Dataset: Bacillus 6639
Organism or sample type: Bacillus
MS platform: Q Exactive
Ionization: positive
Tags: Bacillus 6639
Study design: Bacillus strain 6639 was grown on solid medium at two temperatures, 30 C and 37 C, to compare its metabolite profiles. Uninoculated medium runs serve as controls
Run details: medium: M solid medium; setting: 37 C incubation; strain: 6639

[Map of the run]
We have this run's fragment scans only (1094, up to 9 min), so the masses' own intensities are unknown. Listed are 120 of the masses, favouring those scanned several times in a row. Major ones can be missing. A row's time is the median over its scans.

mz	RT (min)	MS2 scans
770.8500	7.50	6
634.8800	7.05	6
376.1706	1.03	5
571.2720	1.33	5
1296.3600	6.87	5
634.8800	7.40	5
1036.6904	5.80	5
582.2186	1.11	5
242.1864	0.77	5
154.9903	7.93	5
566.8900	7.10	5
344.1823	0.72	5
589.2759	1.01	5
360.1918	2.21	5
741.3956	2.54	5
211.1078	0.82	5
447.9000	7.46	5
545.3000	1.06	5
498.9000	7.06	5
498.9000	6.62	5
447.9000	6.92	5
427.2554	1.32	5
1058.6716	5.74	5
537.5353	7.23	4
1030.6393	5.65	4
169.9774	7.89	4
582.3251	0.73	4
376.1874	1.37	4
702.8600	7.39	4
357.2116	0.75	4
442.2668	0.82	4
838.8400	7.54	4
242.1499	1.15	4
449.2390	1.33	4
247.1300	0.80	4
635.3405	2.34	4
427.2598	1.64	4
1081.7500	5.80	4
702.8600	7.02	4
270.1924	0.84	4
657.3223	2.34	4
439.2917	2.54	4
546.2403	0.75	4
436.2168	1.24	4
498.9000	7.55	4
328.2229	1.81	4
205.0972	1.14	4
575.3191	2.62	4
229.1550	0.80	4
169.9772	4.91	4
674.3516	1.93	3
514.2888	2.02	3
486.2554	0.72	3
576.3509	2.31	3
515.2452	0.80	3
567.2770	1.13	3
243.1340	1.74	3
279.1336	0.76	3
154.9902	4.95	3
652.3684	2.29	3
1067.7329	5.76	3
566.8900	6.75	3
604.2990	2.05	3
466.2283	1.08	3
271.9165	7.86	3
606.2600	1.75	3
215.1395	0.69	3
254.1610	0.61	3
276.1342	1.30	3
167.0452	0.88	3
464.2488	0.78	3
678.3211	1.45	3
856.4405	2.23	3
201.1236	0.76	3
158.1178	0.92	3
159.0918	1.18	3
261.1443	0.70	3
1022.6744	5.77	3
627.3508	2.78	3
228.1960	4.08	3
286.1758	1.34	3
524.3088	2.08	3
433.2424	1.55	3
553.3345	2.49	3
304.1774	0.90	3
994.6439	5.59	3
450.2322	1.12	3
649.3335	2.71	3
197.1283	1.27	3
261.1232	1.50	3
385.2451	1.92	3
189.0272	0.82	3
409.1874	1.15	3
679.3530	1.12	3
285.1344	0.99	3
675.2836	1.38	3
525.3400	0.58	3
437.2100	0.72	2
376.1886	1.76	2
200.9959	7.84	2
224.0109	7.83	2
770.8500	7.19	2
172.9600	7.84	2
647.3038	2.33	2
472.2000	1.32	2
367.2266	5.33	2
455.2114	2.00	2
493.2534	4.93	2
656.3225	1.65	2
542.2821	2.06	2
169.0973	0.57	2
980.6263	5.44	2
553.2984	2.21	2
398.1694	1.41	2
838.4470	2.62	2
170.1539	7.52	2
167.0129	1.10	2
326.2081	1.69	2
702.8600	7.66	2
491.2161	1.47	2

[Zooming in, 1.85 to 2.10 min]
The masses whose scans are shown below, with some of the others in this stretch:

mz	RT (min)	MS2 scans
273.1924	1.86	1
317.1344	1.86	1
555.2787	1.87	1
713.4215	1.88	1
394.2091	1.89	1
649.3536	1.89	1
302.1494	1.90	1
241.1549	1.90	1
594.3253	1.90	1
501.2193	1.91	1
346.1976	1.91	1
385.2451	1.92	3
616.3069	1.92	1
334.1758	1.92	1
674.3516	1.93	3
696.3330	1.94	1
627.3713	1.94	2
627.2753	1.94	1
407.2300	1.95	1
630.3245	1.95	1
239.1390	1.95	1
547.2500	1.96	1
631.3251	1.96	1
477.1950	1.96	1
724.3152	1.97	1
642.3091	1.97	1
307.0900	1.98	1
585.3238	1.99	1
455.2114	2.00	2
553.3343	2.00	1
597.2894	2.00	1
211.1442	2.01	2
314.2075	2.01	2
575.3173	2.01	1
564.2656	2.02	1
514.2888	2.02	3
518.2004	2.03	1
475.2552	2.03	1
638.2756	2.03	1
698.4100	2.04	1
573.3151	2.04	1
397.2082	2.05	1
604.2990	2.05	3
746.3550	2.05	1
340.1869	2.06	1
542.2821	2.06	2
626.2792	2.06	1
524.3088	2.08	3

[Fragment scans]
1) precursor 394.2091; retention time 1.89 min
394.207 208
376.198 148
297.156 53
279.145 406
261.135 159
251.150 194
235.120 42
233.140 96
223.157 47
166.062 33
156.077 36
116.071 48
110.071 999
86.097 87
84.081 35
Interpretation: Likely formula C18H27N5O5 ([M+H]+, ion C18H28N5O5+). (p = 0.99).
Possible structures for C18H27N5O5 [M+H]+ (probability):
0.09 CC(C)CC(NC=O)C(=O)NC(Cc1cnc[nH]1)C(=O)N1CCCC1C(=O)O (in silico)
0.07 CCC(C)C(NC=O)C(=O)NC(Cc1cnc[nH]1)C(=O)N1CCCC1C(=O)O (in silico)
0.84 other
Annotated peaks:
m/z 394.207 C18H28N5O5+ (precursor)
m/z 376.198 C18H26N5O4+
m/z 297.156 C13H21N4O4+
m/z 279.145 C13H19N4O3+
m/z 261.135 C13H17N4O2+
m/z 251.150 C12H19N4O2+
m/z 235.120 C11H15N4O2+
m/z 233.140 C12H17N4O+
m/z 116.071 C5H10NO2+
m/z 110.071 C5H8N3+
m/z 86.097 C5H12N+

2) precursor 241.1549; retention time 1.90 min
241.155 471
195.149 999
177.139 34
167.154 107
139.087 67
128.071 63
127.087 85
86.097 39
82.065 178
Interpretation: Likely formula C12H20N2O3 ([M+H]+, ion C12H21N2O3+). (p = 0.95). Class: Carboxylic acids and derivatives.
Possible structures for C12H20N2O3 [M+H]+ (probability):
0.13 CCC(C)C(NC(=O)C1=NCCCC1)C(=O)O (in silico)
0.05 CC(C)CC(NC(=O)C1=NCCCC1)C(=O)O (in silico)
0.03 CCC(C)C(NC(=O)C(C)=C1CNC1)C(=O)O
0.79 other
Annotated peaks:
m/z 241.155 C12H21N2O3+ (precursor)
m/z 195.149 C11H19N2O+
m/z 167.154 C10H19N2+
m/z 139.087 C7H11N2O+
m/z 128.071 C6H10NO2+
m/z 127.087 C6H11N2O+
m/z 82.065 C5H8N+

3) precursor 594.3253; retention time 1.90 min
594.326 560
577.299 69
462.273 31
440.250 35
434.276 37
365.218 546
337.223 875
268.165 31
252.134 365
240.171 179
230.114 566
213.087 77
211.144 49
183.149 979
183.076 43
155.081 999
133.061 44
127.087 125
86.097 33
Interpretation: [M+H]+ of C27H43N7O8; a weak lead is CCC(C)C(NC(=O)C1CCCN1C(=O)CNC(=O)C1CCCN1)C(=O)N1CCCC1C(=O)NC(CC(N)=O)C(=O)O or something close to it. (p = 0.70).
Annotated peaks:
m/z 594.326 C27H44N7O8+ (precursor)
m/z 577.299 C27H41N6O8+
m/z 252.134 C12H18N3O3+
m/z 240.171 C12H22N3O2+
m/z 230.114 C9H16N3O4+
m/z 213.087 C9H13N2O4+
m/z 211.144 C11H19N2O2+
m/z 183.149 C10H19N2O+
m/z 183.076 C8H11N2O3+
m/z 155.081 C7H11N2O2+
m/z 133.061 C4H9N2O3+
m/z 127.087 C6H11N2O+

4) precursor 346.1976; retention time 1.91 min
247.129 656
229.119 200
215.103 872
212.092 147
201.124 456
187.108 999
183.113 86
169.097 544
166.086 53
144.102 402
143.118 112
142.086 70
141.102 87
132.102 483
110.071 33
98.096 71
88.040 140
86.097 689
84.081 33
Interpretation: Ion formula probably C15H28N3O6+. (p = 0.79).
Possible structures for C15H27N3O6 [M+H]+ (probability):
0.04 Leu-Asp-Val, CC(C)CC(N)C(=O)NC(CC(=O)O)C(=O)NC(C(=O)O)C(C)C
0.04 Ile-Asp-Val, CCC(C)C(N)C(=O)NC(CC(=O)O)C(=O)NC(C(=O)O)C(C)C
0.04 Val-Asp-Ile, CCC(C)C(NC(=O)C(CC(=O)O)NC(=O)C(N)C(C)C)C(=O)O
0.03 Val-Asp-Leu, CC(C)CC(NC(=O)C(CC(=O)O)NC(=O)C(N)C(C)C)C(=O)O
0.85 other
Annotated peaks:
m/z 247.129 C10H19N2O5+
m/z 229.119 C10H17N2O4+
m/z 215.103 C9H15N2O4+
m/z 212.092 C10H14NO4+
m/z 201.124 C9H17N2O3+
m/z 187.108 C8H15N2O3+
m/z 183.113 C9H15N2O2+
m/z 169.097 C8H13N2O2+
m/z 166.086 C9H12NO2+
m/z 144.102 C7H14NO2+
m/z 143.118 C7H15N2O+
m/z 142.086 C7H12NO2+
m/z 141.102 C7H13N2O+
m/z 132.102 C6H14NO2+
m/z 98.096 C6H12N+
m/z 88.040 C3H6NO2+
m/z 86.097 C5H12N+

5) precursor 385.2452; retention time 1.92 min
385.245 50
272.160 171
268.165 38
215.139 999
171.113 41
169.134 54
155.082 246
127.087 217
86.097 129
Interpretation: Likely formula C18H32N4O5 ([M+H]+, ion C18H33N4O5+). (p = 1.00). Class: Polypeptides.
Possible structures for C18H32N4O5 [M+H]+ (probability):
0.11 CCC(C)C(N)C(=O)NCC(=O)N1CCCC1C(=O)NC(C(=O)O)C(C)C (in silico)
0.11 CC(C)CC(N)C(=O)NCC(=O)N1CCCC1C(=O)NC(C(=O)O)C(C)C (in silico)
0.78 other
Annotated peaks:
m/z 385.245 C18H33N4O5+ (precursor)
m/z 272.160 C12H22N3O4+
m/z 215.139 C10H19N2O3+
m/z 171.113 C8H15N2O2+
m/z 169.134 C9H17N2O+
m/z 155.082 C7H11N2O2+
m/z 127.087 C6H11N2O+
m/z 86.097 C5H12N+

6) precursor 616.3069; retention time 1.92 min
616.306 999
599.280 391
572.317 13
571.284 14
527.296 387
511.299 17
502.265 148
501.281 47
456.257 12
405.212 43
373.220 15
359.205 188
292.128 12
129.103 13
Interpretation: Comes out with scan 3, and together they fit one molecule, C27H43N7O8, as [M+H]+ there and [M+Na]+ here. That would make the ion C27H43N7NaO8+.
Annotated peaks:
m/z 616.306 C27H43N7NaO8+ (precursor)
m/z 599.280 C27H40N6NaO8+

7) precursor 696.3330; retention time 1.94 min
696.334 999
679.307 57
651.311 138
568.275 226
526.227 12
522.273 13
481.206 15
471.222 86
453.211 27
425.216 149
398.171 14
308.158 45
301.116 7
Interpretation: Likely formula C32H47N7O9 ([M+Na]+, ion C32H47N7NaO9+). (p = 1.00).
Possible structures for C32H47N7O9 [M+Na]+ (probability):
0.43 CC(N)C(=O)NC(C(=O)N1CCCC1C(=O)NC(Cc1ccc(O)cc1)C(=O)N1CCCC1C(=O)NC(CCC(N)=O)C(=O)O)C(C)C
0.05 CC(=O)NCCCCC(N)C(=O)N1CCCC1C(=O)NC(Cc1ccc(O)cc1)C(=O)N1CCCC1C(=O)NC(CCC(N)=O)C(=O)O (in silico)
0.52 other
Annotated peaks:
m/z 696.334 C32H47N7NaO9+ (precursor)
m/z 679.307 C32H44N6NaO9+
m/z 651.311 C31H44N6NaO8+

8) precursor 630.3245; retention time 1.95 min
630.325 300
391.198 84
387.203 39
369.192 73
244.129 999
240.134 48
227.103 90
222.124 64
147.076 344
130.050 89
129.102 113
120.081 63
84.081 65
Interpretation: Likely formula C30H43N7O8 ([M+H]+, ion C30H44N7O8+). (p = 0.98). Class: Polypeptides.
Possible structures for C30H43N7O8 [M+H]+ (probability):
0.23 NCCCCC(NC(=O)C1CCC(=O)N1)C(=O)NC(Cc1ccccc1)C(=O)N1CCCC1C(=O)NC(CCC(N)=O)C(=O)O (in silico)
0.77 other
Annotated peaks:
m/z 630.325 C30H44N7O8+ (precursor)
m/z 391.198 C19H27N4O5+
m/z 244.129 C10H18N3O4+
m/z 240.134 C11H18N3O3+
m/z 227.103 C10H15N2O4+
m/z 222.124 C11H16N3O2+
m/z 147.076 C5H11N2O3+
m/z 130.050 C5H8NO3+
m/z 129.102 C6H13N2O+
m/z 120.081 C8H10N+
m/z 84.081 C5H10N+

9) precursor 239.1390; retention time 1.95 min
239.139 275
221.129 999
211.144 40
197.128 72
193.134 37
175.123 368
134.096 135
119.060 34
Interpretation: Likely formula C12H18N2O3 ([M+H]+, ion C12H19N2O3+). (p = 0.82).
Annotated peaks:
m/z 239.139 C12H19N2O3+ (precursor)
m/z 221.129 C12H17N2O2+
m/z 211.144 C11H19N2O2+
m/z 197.128 C10H17N2O2+
m/z 175.123 C11H15N2+
m/z 134.096 C9H12N+

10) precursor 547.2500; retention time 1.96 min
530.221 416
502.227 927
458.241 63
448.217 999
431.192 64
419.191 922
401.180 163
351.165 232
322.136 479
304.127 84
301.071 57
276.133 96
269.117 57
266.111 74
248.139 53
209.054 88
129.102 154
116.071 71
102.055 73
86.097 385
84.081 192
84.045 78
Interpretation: Candidate ion formulas, none certain: C24H39N2O12+ 0.64. If C24H39N2O12+: fragment formulas: 530.221 C24H36NO12+, 502.227 C23H36NO11+, 458.241 C22H36NO9+, 448.217 C20H34NO10+, 431.192 C20H31O10+, 419.191 C19H31O10+, 401.180 C19H29O9+, 351.165 C15H27O9+, 269.117 C17H17O3+, 129.102 C6H13N2O+, 116.071 C5H10NO2+, 102.055 C4H8NO2+, 86.097 C5H12N+, 84.081 C5H10N+, 84.045 C4H6NO+.

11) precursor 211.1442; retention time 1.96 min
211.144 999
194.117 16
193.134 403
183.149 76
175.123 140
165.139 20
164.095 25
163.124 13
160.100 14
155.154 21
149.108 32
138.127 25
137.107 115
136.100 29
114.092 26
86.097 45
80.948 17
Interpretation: Composition C11H19N2O2+; not identified further. (p = 1.00). Class: Diazines. May be an in-source fragment.
Annotated peaks:
m/z 211.144 C11H19N2O2+ (precursor)
m/z 193.134 C11H17N2O+
m/z 183.149 C10H19N2O+
m/z 175.123 C11H15N2+
m/z 165.139 C10H17N2+
m/z 155.154 C9H19N2+
m/z 149.108 C9H13N2+
m/z 138.127 C9H16N+
m/z 137.107 C8H13N2+
m/z 114.092 C6H12NO+
m/z 86.097 C5H12N+

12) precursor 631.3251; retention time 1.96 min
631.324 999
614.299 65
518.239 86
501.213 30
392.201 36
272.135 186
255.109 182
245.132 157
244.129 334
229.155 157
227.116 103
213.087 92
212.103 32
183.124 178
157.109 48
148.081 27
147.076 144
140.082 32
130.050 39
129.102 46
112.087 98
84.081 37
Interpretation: Likely formula C26H46N8O8S ([M+H]+, ion C26H47N8O8S+). A better scan would help confirm this. (p = 0.83).
Annotated peaks:
m/z 631.324 C26H47N8O8S+ (precursor)
m/z 614.299 C26H44N7O8S+
m/z 518.239 C20H36N7O7S+
m/z 501.213 C20H33N6O7S+
m/z 392.201 C20H30N3O3S+
m/z 244.129 C10H18N3O4+
m/z 229.155 C11H21N2O3+
m/z 212.103 C9H14N3O3+
m/z 183.124 C8H15N4O+
m/z 157.109 C6H13N4O+
m/z 147.076 C5H11N2O3+
m/z 140.082 C6H10N3O+
m/z 130.050 C5H8NO3+
m/z 129.102 C6H13N2O+
m/z 112.087 C5H10N3+
m/z 84.081 C5H10N+

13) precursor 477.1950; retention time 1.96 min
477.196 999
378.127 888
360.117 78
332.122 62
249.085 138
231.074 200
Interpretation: Likely formula C20H30N4O8 ([M+Na]+, ion C20H30N4NaO8+). (p = 0.97). Class: Polypeptides.
Possible structures for C20H30N4O8 [M+Na]+ (probability):
0.15 CC(C)C(NC(=O)C(CCC(=O)O)NC(=O)C1CCCN1C(=O)C1CCC(=O)N1)C(=O)O (in silico)
0.85 other
Annotated peaks:
m/z 477.196 C20H30N4NaO8+ (precursor)
m/z 378.127 C15H21N3NaO7+
m/z 360.117 C15H19N3NaO6+
m/z 332.122 C14H19N3NaO5+
m/z 249.085 C10H14N2NaO4+
m/z 231.074 C10H12N2NaO3+

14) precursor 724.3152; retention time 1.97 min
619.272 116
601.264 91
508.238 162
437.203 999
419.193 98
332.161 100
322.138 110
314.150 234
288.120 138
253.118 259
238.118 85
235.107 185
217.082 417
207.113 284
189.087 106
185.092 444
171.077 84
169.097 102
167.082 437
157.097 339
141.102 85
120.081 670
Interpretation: Likely formula C31H45N7O13 ([M+H]+, ion C31H46N7O13+). (p = 0.92).
Annotated peaks:
m/z 619.272 C28H39N6O10+
m/z 314.150 C17H20N3O3+
m/z 253.118 C12H17N2O4+
m/z 238.118 C11H16N3O3+
m/z 235.107 C12H15N2O3+
m/z 217.082 C8H13N2O5+
m/z 207.113 C11H15N2O2+
m/z 189.087 C7H13N2O4+
m/z 185.092 C8H13N2O3+
m/z 171.077 C7H11N2O3+
m/z 169.097 C8H13N2O2+
m/z 167.082 C8H11N2O2+
m/z 157.097 C7H13N2O2+
m/z 141.102 C7H13N2O+
m/z 120.081 C8H10N+

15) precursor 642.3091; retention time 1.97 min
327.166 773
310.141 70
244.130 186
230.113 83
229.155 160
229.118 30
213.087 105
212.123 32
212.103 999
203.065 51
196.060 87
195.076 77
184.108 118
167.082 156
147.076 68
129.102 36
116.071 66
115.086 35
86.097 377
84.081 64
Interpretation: Composition C27H44N7O11+; not identified further. (p = 0.99).
Annotated peaks:
m/z 230.113 C9H16N3O4+
m/z 229.155 C11H21N2O3+
m/z 213.087 C9H13N2O4+
m/z 212.103 C9H14N3O3+
m/z 203.065 C7H11N2O5+
m/z 196.060 C9H10NO4+
m/z 195.076 C9H11N2O3+
m/z 184.108 C8H14N3O2+
m/z 167.082 C8H11N2O2+
m/z 147.076 C5H11N2O3+
m/z 116.071 C5H10NO2+
m/z 86.097 C5H12N+
m/z 84.081 C5H10N+

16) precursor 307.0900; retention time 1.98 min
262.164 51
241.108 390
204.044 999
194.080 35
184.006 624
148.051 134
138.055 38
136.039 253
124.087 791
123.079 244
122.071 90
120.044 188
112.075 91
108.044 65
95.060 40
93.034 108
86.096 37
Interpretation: Small ions: 124.087 C6H10N3+, 122.071 C6H8N3+, 93.034 C6H5O+.

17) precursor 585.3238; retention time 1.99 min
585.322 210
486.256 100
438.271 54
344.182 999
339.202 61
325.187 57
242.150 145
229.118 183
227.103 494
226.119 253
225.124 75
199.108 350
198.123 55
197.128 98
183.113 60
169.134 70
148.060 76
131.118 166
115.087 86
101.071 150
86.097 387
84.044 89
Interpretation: Likely formula C26H44N6O9 ([M+H]+, ion C26H45N6O9+). (p = 0.94).
Possible structures for C26H44N6O9 [M+H]+ (probability):
0.11 CC(C)CC(N)C(=O)NC(CCC(N)=O)C(=O)N1CCCC1C(=O)NC(CCC(=O)O)C(=O)NC(C(=O)O)C(C)C (in silico)
0.07 CCC(C)C(N)C(=O)NC(CCC(N)=O)C(=O)N1CCCC1C(=O)NC(CCC(=O)O)C(=O)NC(C(=O)O)C(C)C (in silico)
0.82 other
Annotated peaks:
m/z 585.322 C26H45N6O9+ (precursor)
m/z 486.256 C21H36N5O8+
m/z 344.182 C15H26N3O6+
m/z 242.150 C11H20N3O3+
m/z 229.118 C10H17N2O4+
m/z 227.103 C10H15N2O4+
m/z 226.119 C10H16N3O3+
m/z 225.124 C11H17N2O3+
m/z 199.108 C9H15N2O3+
m/z 198.123 C9H16N3O2+
m/z 197.128 C10H17N2O2+
m/z 183.113 C9H15N2O2+
m/z 169.134 C9H17N2O+
m/z 148.060 C5H10NO4+
m/z 131.118 C6H15N2O+
m/z 115.087 C5H11N2O+
m/z 101.071 C4H9N2O+
m/z 86.097 C5H12N+
m/z 84.044 C4H6NO+

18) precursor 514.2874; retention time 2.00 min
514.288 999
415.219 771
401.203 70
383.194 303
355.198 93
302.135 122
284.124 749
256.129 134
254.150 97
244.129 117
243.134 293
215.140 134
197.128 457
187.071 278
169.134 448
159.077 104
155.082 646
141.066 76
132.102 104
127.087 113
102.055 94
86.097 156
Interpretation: Likely formula C23H39N5O8 ([M+H]+, ion C23H40N5O8+). (p = 0.95).
Annotated peaks:
m/z 514.288 C23H40N5O8+ (precursor)
m/z 415.219 C18H31N4O7+
m/z 401.203 C17H29N4O7+
m/z 383.194 C17H27N4O6+
m/z 355.198 C16H27N4O5+
m/z 302.135 C12H20N3O6+
m/z 284.124 C12H18N3O5+
m/z 256.129 C11H18N3O4+
m/z 254.150 C12H20N3O3+
m/z 244.129 C10H18N3O4+
m/z 243.134 C11H19N2O4+
m/z 215.140 C10H19N2O3+
m/z 197.128 C10H17N2O2+
m/z 187.071 C7H11N2O4+
m/z 169.134 C9H17N2O+
m/z 159.077 C6H11N2O3+
m/z 155.082 C7H11N2O2+
m/z 141.066 C6H9N2O2+
m/z 132.102 C6H14NO2+
m/z 127.087 C6H11N2O+
m/z 102.055 C4H8NO2+
m/z 86.097 C5H12N+

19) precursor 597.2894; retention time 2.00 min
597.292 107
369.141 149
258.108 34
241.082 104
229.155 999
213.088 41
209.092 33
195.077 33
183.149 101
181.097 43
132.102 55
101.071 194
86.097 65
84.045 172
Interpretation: Likely formula C26H40N6O10 ([M+H]+, ion C26H41N6O10+). (p = 0.96).
Possible structures for C26H40N6O10 [M+H]+ (probability):
0.11 CCC(C)C(NC(=O)C1CCCN1C(=O)C(CCC(N)=O)NC(=O)C(CCC(=O)O)NC(=O)C1CCC(=O)N1)C(=O)O (in silico)
0.03 CC(C)CC(NC(=O)C1CCCN1C(=O)C(CCC(N)=O)NC(=O)C(CCC(=O)O)NC(=O)C1CCC(=O)N1)C(=O)O (in silico)
0.86 other
Annotated peaks:
m/z 597.292 C26H41N6O10+ (precursor)
m/z 369.141 C15H21N4O7+
m/z 229.155 C11H21N2O3+
m/z 183.149 C10H19N2O+
m/z 181.097 C9H13N2O2+
m/z 132.102 C6H14NO2+
m/z 101.071 C4H9N2O+
m/z 86.097 C5H12N+
m/z 84.045 C4H6NO+

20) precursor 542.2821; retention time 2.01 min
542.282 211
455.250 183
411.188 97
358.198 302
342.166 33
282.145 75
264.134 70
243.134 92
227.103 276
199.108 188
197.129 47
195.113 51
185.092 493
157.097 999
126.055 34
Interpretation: Likely formula C24H39N5O9 ([M+H]+, ion C24H40N5O9+). (p = 1.00). Class: Polypeptides.
Possible structures for C24H39N5O9 [M+H]+ (probability):
0.12 CC(C)CC(NC(=O)C(CCC(=O)O)NC(=O)C1CCCN1C(=O)C1CCCN1C(=O)C(N)CO)C(=O)O (in silico)
0.08 CCC(C)C(NC(=O)C(CCC(=O)O)NC(=O)C1CCCN1C(=O)C1CCCN1C(=O)C(N)CO)C(=O)O (in silico)
0.80 other
Annotated peaks:
m/z 542.282 C24H40N5O9+ (precursor)
m/z 455.250 C21H35N4O7+
m/z 411.188 C18H27N4O7+
m/z 358.198 C16H28N3O6+
m/z 282.145 C13H20N3O4+
m/z 264.134 C13H18N3O3+
m/z 243.134 C11H19N2O4+
m/z 227.103 C10H15N2O4+
m/z 199.108 C9H15N2O3+
m/z 197.129 C10H17N2O2+
m/z 195.113 C10H15N2O2+
m/z 185.092 C8H13N2O3+
m/z 157.097 C7H13N2O2+

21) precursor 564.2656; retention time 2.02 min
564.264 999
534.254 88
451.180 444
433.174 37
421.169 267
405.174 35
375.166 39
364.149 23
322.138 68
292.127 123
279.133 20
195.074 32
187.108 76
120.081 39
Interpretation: Comes out with scan 20, and the two masses fit one molecule, C24H39N5O9, as [M+H]+ there and [M+Na]+ here. So this ion is probably C24H39N5NaO9+.
Annotated peaks:
m/z 564.264 C24H39N5NaO9+ (precursor)
m/z 534.254 C23H37N5NaO8+
m/z 421.169 C17H26N4NaO7+
m/z 405.174 C17H26N4NaO6+
m/z 322.138 C13H21N3NaO5+
m/z 195.074 C7H12N2NaO3+
m/z 187.108 C8H15N2O3+
m/z 120.081 C8H10N+

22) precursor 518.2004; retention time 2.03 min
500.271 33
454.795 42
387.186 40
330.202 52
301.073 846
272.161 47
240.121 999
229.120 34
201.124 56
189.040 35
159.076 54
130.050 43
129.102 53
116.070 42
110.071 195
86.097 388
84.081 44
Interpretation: Small ions: 159.076 C6H11N2O3+, 110.071 C5H8N3+, 86.097 C5H12N+. Possible markers: 110.071 (histidine immonium), 86.097 (leucine or isoleucine immonium).

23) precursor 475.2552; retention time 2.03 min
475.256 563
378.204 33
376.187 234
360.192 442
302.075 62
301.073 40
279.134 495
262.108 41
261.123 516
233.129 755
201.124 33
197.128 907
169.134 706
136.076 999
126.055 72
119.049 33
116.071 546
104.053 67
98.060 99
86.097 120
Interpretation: Likely formula C24H34N4O6 ([M+H]+, ion C24H35N4O6+). (p = 1.00).
Possible structures for C24H34N4O6 [M+H]+ (probability):
0.23 CC(C)C(N)C(=O)N1CCCC1C(=O)NC(Cc1ccc(O)cc1)C(=O)N1CCCC1C(=O)O (in silico)
0.77 other
Annotated peaks:
m/z 475.256 C24H35N4O6+ (precursor)
m/z 376.187 C19H26N3O5+
m/z 360.192 C19H26N3O4+
m/z 279.134 C14H19N2O4+
m/z 262.108 C14H16NO4+
m/z 261.123 C14H17N2O3+
m/z 233.129 C13H17N2O2+
m/z 197.128 C10H17N2O2+
m/z 169.134 C9H17N2O+
m/z 136.076 C8H10NO+
m/z 126.055 C6H8NO2+
m/z 116.071 C5H10NO2+
m/z 98.060 C5H8NO+
m/z 86.097 C5H12N+

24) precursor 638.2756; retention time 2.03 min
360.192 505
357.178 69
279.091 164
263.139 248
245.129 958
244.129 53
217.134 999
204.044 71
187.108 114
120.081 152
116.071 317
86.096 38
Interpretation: Small ions: 120.081 C8H10N+, 116.071 C5H10NO2+. Possible markers: 120.081 (phenylalanine immonium). Candidate ion formulas, none certain: C26H44N3O15+ 0.12.

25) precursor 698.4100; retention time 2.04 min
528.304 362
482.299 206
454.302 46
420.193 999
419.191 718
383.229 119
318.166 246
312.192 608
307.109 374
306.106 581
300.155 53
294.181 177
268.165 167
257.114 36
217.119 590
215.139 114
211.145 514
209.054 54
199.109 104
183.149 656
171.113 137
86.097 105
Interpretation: Likely formula C32H55N7O10 ([M+H]+, ion C32H56N7O10+). A better scan would help confirm this. (p = 0.87).
Annotated peaks:
m/z 528.304 C24H42N5O8+
m/z 318.166 C13H24N3O6+
m/z 306.106 C9H16N5O7+
m/z 294.181 C15H24N3O3+
m/z 268.165 C13H22N3O3+
m/z 217.119 C9H17N2O4+
m/z 215.139 C10H19N2O3+
m/z 211.145 C11H19N2O2+
m/z 199.109 C9H15N2O3+
m/z 183.149 C10H19N2O+
m/z 171.113 C8H15N2O2+
m/z 86.097 C5H12N+

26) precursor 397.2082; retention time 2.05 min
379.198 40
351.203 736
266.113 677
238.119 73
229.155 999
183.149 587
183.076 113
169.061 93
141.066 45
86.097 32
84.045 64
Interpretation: Likely formula C18H28N4O6 ([M+H]+, ion C18H29N4O6+). (p = 0.96). Class: Polypeptides.
Possible structures for C18H28N4O6 [M+H]+ (probability):
0.18 CCC(C)C(NC(=O)C1CCCN1C(=O)CNC(=O)C1CCC(=O)N1)C(=O)O (in silico)
0.05 CC(C)CC(NC(=O)C1CCCN1C(=O)CNC(=O)C1CCC(=O)N1)C(=O)O (in silico)
0.77 other
Annotated peaks:
m/z 351.203 C17H27N4O4+
m/z 266.113 C12H16N3O4+
m/z 238.119 C11H16N3O3+
m/z 229.155 C11H21N2O3+
m/z 183.149 C10H19N2O+
m/z 183.076 C8H11N2O3+
m/z 169.061 C7H9N2O3+
m/z 141.066 C6H9N2O2+
m/z 84.045 C4H6NO+

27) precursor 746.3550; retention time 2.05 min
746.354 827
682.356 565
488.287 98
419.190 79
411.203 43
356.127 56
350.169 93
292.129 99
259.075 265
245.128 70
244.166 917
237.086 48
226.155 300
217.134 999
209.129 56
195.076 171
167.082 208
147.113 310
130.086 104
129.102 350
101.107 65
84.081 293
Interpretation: Likely formula C35H51N7O9S ([M+H]+, ion C35H52N7O9S+). (p = 0.96). Class: Polypeptides.
Possible structures for C35H51N7O9S [M+H]+ (probability):
0.21 CS(=O)CCC(NC(=O)C1CCC(=O)N1)C(=O)N1CCCC1C(=O)NC(Cc1ccccc1)C(=O)N1CCCC1C(=O)NC(CCCCN)C(=O)O (in silico)
0.79 other
Annotated peaks:
m/z 746.354 C35H52N7O9S+ (precursor)
m/z 292.129 C14H18N3O4+
m/z 245.128 C14H17N2O2+
m/z 244.166 C11H22N3O3+
m/z 226.155 C11H20N3O2+
m/z 217.134 C13H17N2O+
m/z 209.129 C11H17N2O2+
m/z 195.076 C9H11N2O3+
m/z 167.082 C8H11N2O2+
m/z 147.113 C6H15N2O2+
m/z 130.086 C6H12NO2+
m/z 129.102 C6H13N2O+
m/z 101.107 C5H13N2+
m/z 84.081 C5H10N+

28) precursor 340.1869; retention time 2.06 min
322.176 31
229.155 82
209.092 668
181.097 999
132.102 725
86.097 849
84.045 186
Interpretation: Likely formula C16H25N3O5 ([M+H]+, ion C16H26N3O5+). (p = 0.74).
Possible structures for C16H25N3O5 [M+H]+ (probability):
0.08 CC(C)CC(NC(=O)C1CCCN1C(=O)C1CCC(=O)N1)C(=O)O (in silico)
0.06 CCC(C)C(NC(=O)C1CCCN1C(=O)C1CCC(=O)N1)C(=O)O (in silico)
0.86 other
Annotated peaks:
m/z 229.155 C11H21N2O3+
m/z 209.092 C10H13N2O3+
m/z 181.097 C9H13N2O2+
m/z 132.102 C6H14NO2+
m/z 86.097 C5H12N+
m/z 84.045 C4H6NO+

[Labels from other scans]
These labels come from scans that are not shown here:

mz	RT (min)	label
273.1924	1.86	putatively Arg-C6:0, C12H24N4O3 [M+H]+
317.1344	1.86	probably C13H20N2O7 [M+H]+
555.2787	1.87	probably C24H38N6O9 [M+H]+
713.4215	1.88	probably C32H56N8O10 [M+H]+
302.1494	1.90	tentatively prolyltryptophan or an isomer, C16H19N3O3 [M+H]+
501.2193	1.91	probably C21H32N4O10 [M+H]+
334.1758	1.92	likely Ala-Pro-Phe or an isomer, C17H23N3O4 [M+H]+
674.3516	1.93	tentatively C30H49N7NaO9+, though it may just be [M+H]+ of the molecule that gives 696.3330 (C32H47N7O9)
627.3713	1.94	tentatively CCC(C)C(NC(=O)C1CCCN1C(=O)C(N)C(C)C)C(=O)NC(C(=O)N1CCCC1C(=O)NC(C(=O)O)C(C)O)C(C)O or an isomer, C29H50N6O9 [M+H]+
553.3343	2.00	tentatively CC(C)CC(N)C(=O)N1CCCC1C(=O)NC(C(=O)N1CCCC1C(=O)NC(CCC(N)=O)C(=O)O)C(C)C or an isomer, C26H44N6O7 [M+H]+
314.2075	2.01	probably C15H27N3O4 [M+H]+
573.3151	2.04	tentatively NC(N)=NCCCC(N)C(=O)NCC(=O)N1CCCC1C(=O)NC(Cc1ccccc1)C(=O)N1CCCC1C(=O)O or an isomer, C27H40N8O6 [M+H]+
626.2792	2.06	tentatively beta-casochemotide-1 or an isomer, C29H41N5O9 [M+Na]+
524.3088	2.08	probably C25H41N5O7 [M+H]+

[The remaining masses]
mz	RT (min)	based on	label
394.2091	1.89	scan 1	probably C18H27N5O5 [M+H]+
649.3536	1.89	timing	probably [M+Na]+ of the molecule that gives 627.3713 (C29H50N6O9)
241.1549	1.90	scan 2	probably C12H20N2O3 [M+H]+
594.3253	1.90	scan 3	tentatively CCC(C)C(NC(=O)C1CCCN1C(=O)CNC(=O)C1CCCN1)C(=O)N1CCCC1C(=O)NC(CC(N)=O)C(=O)O or an isomer, C27H43N7O8 [M+H]+
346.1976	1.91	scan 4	tentatively C15H28N3O6+
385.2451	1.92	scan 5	probably C18H32N4O5 [M+H]+
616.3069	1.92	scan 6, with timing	probably [M+Na]+ of the molecule that gives 594.3253 (C27H43N7O8)
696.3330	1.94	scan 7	probably C32H47N7O9 [M+Na]+
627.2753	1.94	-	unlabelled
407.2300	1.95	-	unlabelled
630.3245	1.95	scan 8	probably C30H43N7O8 [M+H]+
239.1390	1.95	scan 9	probably C12H18N2O3 [M+H]+
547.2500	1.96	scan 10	unlabelled
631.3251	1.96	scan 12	probably C26H46N8O8S [M+H]+
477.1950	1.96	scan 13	probably C20H30N4O8 [M+Na]+
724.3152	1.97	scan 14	probably C31H45N7O13 [M+H]+
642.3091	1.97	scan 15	C27H44N7O11+
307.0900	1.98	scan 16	unlabelled
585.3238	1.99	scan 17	probably C26H44N6O9 [M+H]+
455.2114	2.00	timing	probably [M+H]+ of the molecule that gives 477.1950 (C20H30N4O8)
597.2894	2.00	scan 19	probably C26H40N6O10 [M+H]+
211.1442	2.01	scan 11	C11H19N2O2+
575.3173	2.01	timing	probably [M+Na]+ of the molecule that gives 553.3343 (C26H44N6O7)
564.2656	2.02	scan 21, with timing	probably [M+Na]+ of the molecule that gives 542.2821 (C24H39N5O9)
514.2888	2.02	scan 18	probably C23H39N5O8 [M+H]+
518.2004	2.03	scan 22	unlabelled
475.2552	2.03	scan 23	probably C24H34N4O6 [M+H]+
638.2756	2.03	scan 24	unlabelled
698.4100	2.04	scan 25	probably C32H55N7O10 [M+H]+
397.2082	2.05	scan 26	probably C18H28N4O6 [M+H]+
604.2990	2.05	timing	probably [M+H]+ of the molecule that gives 626.2792 (tentatively beta-casochemotide-1 or an isomer)
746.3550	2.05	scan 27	probably C35H51N7O9S [M+H]+
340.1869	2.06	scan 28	probably C16H25N3O5 [M+H]+
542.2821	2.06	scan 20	probably C24H39N5O9 [M+H]+

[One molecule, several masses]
- At 1.90 min, 2 masses probably come from one molecule, tentatively CCC(C)C(NC(=O)C1CCCN1C(=O)CNC(=O)C1CCCN1)C(=O)N1CCCC1C(=O)NC(CC(N)=O)C(=O)O or an isomer (C27H43N7O8): 594.3253 [M+H]+ and 616.3069 [M+Na]+.
- At 1.94 min, 2 masses probably come from one molecule, tentatively CCC(C)C(NC(=O)C1CCCN1C(=O)C(N)C(C)C)C(=O)NC(C(=O)N1CCCC1C(=O)NC(C(=O)O)C(C)O)C(C)O or an isomer (C29H50N6O9): 627.3713 [M+H]+ and 649.3536 [M+Na]+.
- At 1.96 min, 2 masses probably come from one molecule, C20H30N4O8: 477.1950 [M+Na]+ and 455.2114 [M+H]+.
- At 2.00 min, 2 masses probably come from one molecule, tentatively CC(C)CC(N)C(=O)N1CCCC1C(=O)NC(C(=O)N1CCCC1C(=O)NC(CCC(N)=O)C(=O)O)C(C)C or an isomer (C26H44N6O7): 553.3343 [M+H]+ and 575.3173 [M+Na]+.
- At 2.06 min, 2 masses probably come from one molecule, C24H39N5O9: 542.2821 [M+H]+ and 564.2656 [M+Na]+.
- At 2.06 min, 2 masses probably come from one molecule, tentatively beta-casochemotide-1 or an isomer (C29H41N5O9): 626.2792 [M+Na]+ and 604.2990 [M+H]+.